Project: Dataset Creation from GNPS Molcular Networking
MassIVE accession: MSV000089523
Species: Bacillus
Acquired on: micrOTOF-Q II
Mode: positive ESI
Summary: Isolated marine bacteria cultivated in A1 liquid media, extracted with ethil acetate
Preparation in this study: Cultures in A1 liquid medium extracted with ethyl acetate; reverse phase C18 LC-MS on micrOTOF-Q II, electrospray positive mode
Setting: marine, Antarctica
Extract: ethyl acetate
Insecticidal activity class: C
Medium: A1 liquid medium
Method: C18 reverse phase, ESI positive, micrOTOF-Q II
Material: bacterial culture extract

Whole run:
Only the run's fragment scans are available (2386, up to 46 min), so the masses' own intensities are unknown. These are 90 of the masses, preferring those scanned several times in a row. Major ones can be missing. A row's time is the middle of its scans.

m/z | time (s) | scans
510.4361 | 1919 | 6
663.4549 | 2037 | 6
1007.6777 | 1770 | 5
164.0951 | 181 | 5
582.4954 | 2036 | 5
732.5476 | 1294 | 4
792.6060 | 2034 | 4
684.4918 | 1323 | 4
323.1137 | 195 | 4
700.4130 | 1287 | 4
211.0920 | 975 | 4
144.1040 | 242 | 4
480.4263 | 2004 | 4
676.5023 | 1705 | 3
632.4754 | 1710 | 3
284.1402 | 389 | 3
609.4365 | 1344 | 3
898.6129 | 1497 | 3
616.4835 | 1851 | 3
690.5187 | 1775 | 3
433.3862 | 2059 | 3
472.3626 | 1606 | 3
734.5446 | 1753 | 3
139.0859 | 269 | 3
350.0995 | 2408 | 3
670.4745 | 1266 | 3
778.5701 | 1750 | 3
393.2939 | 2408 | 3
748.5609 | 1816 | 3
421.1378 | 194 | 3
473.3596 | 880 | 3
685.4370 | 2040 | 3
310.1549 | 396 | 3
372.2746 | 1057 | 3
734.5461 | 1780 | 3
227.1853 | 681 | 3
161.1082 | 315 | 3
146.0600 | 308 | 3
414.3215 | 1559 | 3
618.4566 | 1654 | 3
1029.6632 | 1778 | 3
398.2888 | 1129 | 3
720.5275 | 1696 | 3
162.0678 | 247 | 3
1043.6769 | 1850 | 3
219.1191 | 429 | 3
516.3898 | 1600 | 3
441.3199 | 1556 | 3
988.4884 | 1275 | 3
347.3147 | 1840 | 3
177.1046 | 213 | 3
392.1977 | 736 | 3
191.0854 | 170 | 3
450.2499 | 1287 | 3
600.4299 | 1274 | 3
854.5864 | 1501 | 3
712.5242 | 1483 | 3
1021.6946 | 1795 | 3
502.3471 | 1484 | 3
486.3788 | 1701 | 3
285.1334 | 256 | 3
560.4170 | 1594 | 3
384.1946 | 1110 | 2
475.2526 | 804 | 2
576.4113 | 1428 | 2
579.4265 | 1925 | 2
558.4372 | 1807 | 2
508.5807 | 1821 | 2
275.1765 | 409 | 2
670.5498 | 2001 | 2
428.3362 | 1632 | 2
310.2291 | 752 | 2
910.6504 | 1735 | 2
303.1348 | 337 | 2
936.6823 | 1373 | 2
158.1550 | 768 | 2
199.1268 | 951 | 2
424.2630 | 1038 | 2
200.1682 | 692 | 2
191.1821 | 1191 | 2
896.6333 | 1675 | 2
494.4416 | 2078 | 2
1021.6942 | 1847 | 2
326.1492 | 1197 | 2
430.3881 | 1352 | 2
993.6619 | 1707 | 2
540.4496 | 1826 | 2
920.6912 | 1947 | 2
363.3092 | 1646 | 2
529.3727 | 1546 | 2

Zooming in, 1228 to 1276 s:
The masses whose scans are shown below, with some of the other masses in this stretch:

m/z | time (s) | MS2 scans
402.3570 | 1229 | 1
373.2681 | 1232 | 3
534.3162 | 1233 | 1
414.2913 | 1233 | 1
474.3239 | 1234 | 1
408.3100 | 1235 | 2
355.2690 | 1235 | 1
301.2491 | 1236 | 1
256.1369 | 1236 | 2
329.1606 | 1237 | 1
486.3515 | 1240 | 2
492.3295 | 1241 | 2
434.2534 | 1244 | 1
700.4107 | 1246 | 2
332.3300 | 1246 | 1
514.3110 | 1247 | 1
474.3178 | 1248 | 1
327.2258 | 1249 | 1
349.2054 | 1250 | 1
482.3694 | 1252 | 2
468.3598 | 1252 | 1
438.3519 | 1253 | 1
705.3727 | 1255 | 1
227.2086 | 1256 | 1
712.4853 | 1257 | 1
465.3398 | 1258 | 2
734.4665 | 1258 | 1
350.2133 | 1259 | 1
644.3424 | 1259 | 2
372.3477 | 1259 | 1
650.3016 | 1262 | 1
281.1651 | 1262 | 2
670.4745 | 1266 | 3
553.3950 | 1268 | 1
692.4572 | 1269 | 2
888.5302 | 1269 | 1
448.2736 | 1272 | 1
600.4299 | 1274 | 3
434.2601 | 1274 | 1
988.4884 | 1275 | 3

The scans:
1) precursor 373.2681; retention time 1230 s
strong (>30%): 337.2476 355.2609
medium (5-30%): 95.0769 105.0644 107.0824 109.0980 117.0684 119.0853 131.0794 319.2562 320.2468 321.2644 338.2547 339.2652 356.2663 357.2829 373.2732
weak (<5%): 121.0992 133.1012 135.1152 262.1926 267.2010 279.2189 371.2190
Likely Lipoxamycin, CC(C)CCCC(=O)CCCCCCC(=O)CCN(O)C(=O)C(N)CO (C19H36N2O5, [M+H]+).
Structure candidates for C19H36N2O5 [M+H]+, most likely first:
Lipoxamycin, CC(C)CCCC(=O)CCCCCCC(=O)CCN(O)C(=O)C(N)CO: 0.72
something else: 0.28
Peak formulas, by exact mass:
355.2609: C19H35N2O4+ (loss of H2O)
337.2476: C19H33N2O3+ (loss of 2 H2O)
319.2562: C16H35N2O4+ (loss of C3H2O)
133.1012: C10H13+
131.0794: C5H11N2O2+
119.0853: C9H11+
117.0684: C9H9+
107.0824: C3H11N2O2+
105.0644: C3H9N2O2+

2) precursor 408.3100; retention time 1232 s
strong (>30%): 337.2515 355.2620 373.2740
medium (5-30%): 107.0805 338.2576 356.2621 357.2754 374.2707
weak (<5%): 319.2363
Ion C24H42NO4+, likely [M+NH4]+ of C24H38O4; structure open.
Peak formulas, by exact mass:
374.2707: C23H36NO3+
373.2740: C24H37O3+ (loss of H2O + NH3)
355.2620: C24H35O2+ (loss of 2 H2O + NH3)
337.2515: C24H33O+

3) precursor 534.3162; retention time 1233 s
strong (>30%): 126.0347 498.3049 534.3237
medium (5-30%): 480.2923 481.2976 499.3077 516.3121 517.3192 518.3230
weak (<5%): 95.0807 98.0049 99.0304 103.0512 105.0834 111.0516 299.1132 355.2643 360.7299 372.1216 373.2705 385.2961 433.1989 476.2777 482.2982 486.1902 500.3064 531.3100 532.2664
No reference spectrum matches. Ranked ion formulas (unconfirmed): C26H49NO8P+, score 0.09.

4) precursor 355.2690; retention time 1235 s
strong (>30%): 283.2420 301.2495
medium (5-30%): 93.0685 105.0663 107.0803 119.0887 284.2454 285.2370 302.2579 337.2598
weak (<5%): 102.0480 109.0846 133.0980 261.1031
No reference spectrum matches. Ranked ion formulas (unconfirmed): C21H39O2S+, score 0.10.

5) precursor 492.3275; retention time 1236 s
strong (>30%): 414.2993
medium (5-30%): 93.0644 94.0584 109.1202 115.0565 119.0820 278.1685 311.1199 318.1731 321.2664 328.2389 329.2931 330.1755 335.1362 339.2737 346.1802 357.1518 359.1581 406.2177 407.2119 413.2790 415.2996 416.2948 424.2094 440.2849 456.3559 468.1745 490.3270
Ion formula probably C28H46NO6+. A better scan would help confirm this.
Peak formulas, by exact mass:
416.2948: C22H42NO6+ (loss of C6H4)
415.2996: C23H43O6+ (loss of C5H3N)
414.2993: C26H40NO3+ (loss of C2H6O3)
406.2177: C22H32NO6+ (loss of C6H14)

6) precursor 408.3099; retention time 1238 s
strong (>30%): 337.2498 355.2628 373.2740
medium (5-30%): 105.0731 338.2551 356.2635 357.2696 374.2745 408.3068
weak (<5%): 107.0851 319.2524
Ion C24H42NO4+, likely [M+NH4]+ of C24H38O4; structure open.
Peak formulas, by exact mass:
408.3068: C24H42NO4+ precursor
373.2740: C24H37O3+ (loss of H2O + NH3)
355.2628: C24H35O2+ (loss of 2 H2O + NH3)
337.2498: C24H33O+

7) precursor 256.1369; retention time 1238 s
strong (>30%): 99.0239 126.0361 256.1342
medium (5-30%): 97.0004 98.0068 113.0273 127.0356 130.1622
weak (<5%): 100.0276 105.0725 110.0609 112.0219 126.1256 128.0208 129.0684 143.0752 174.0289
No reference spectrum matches. Ranked ion formulas (unconfirmed): C13H22NO2S+, score 0.52. Top candidate: [M+H]+ of C13H21NO2S. If C13H22NO2S+: fragment formulas: 126.0361 C6H8NS+, 98.0068 C4H4NS+.

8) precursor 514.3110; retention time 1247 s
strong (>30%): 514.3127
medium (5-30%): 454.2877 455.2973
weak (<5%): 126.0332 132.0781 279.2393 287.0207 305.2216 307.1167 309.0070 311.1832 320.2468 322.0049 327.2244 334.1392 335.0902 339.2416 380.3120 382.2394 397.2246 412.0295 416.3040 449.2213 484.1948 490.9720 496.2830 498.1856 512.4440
Ion C28H45NNaO6+, likely [M+Na]+ of C28H45NO6; structure open. Class: Steroids and steroid derivatives. Another ion of the same compound would help confirm this.
Peak formulas, by exact mass:
514.3127: C28H45NNaO6+ precursor
454.2877: C26H41NNaO4+ (loss of C2H4O2)
327.2244: C20H32NaO2+ (loss of C8H13NO4)
132.0781: C7H11NNa+

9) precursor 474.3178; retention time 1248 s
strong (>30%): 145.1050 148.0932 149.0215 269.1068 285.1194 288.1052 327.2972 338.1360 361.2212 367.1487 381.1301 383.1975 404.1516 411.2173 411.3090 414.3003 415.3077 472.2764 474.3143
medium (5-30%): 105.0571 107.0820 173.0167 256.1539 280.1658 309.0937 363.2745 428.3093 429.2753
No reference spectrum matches. No confident formula. Mass differences fit CH2O2 to 428.3093.

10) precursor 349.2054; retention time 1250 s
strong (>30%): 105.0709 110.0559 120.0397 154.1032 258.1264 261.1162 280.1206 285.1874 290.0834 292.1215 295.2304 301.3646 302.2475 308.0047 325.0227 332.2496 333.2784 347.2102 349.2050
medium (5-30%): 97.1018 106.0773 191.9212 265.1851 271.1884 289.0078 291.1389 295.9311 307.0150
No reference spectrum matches. No confident formula. Mass differences fit CH2O2 + H2O to 285.1874. By mass alone: 97.1018 C7H13+.

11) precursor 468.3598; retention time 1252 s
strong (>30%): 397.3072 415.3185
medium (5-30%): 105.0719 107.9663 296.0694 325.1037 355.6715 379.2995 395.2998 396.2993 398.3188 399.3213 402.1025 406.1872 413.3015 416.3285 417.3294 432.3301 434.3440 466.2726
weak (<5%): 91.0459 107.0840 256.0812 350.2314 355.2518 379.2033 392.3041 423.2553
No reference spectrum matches. Ranked ion formulas (unconfirmed): C29H46N3O2+, score 0.17.

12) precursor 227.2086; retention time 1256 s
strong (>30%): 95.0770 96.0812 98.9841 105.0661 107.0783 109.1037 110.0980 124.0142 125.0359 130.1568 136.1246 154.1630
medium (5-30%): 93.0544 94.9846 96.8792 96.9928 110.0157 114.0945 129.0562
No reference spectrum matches. No confident formula. By mass alone: 130.1568 C8H20N+.

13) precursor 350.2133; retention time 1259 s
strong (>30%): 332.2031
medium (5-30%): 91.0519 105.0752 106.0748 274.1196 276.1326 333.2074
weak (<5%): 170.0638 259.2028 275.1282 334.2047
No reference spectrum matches. Ranked ion formulas (unconfirmed): C23H28NO2+, score 0.93. Top candidate: [M+H]+ of C23H27NO2. If C23H28NO2+: peaks explained: 332.2031 C23H26NO+, 91.0519 C7H7+. Mass differences fit H2O to 332.2031.

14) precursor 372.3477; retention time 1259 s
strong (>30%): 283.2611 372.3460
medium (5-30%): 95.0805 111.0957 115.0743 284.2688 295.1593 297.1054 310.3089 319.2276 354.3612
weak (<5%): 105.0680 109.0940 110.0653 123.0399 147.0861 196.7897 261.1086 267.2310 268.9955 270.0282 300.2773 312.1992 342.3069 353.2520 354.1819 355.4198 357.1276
Ion formula probably C22H46NO3+.
Peak formulas, by exact mass:
372.3460: C22H46NO3+ precursor
310.3089: C20H40NO+ (loss of C2H6O2)
283.2611: C18H35O2+ (loss of C4H11NO)
115.0743: C6H11O2+
105.0680: C8H9+

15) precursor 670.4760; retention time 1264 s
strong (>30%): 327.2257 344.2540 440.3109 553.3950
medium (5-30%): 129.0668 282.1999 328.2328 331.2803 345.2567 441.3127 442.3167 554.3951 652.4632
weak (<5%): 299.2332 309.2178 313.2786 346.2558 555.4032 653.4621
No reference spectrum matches. No confident formula.

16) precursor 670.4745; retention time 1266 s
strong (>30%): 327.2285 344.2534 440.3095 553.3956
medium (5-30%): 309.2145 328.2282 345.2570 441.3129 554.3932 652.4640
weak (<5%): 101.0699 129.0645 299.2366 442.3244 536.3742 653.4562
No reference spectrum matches. Ranked ion formulas (unconfirmed): C39H64N3O6+, score 0.08.

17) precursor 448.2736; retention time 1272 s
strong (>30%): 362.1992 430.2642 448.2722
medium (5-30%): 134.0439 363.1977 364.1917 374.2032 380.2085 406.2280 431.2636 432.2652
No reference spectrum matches. No confident formula. Mass differences fit H2O to 430.2642, C5H8 to 380.2085.

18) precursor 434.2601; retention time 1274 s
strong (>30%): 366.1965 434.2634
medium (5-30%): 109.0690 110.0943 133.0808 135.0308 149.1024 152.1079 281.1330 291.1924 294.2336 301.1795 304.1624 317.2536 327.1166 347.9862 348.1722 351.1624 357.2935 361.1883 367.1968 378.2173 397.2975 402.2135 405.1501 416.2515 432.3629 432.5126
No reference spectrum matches. Ranked ion formulas (unconfirmed): C23H36N3O5+, score 0.13. Mass differences fit C5H8 to 366.1965. By mass alone: 152.1079 C9H14NO+.

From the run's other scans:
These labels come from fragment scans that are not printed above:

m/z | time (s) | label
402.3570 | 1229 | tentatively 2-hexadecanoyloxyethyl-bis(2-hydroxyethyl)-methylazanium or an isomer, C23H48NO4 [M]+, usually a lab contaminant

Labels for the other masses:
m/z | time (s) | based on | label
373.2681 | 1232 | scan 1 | likely Lipoxamycin, C19H36N2O5 [M+H]+
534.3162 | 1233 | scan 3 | unlabelled
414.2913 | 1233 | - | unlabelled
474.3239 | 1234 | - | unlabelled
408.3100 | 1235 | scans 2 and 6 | probably C24H38O4 [M+NH4]+
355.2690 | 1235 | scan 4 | unlabelled
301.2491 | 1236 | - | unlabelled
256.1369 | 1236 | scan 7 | unlabelled
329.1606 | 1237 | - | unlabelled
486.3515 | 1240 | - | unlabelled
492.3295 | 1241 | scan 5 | tentatively C28H46NO6+
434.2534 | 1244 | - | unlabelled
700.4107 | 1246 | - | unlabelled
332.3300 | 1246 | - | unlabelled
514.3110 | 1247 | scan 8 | probably C28H45NO6 [M+Na]+
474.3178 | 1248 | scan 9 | unlabelled
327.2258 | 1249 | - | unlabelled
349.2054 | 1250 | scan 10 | unlabelled
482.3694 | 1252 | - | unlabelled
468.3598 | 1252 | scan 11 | unlabelled
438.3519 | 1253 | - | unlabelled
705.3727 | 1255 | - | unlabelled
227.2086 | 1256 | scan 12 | unlabelled
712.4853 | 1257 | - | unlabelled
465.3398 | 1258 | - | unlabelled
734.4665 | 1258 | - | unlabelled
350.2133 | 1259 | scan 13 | unlabelled
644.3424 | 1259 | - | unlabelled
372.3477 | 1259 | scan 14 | tentatively C22H46NO3+
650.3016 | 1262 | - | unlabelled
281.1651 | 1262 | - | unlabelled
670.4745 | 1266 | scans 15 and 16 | unlabelled
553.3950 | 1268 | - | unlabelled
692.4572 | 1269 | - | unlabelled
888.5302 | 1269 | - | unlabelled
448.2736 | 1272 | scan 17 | unlabelled
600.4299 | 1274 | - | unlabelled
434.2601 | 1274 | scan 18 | unlabelled
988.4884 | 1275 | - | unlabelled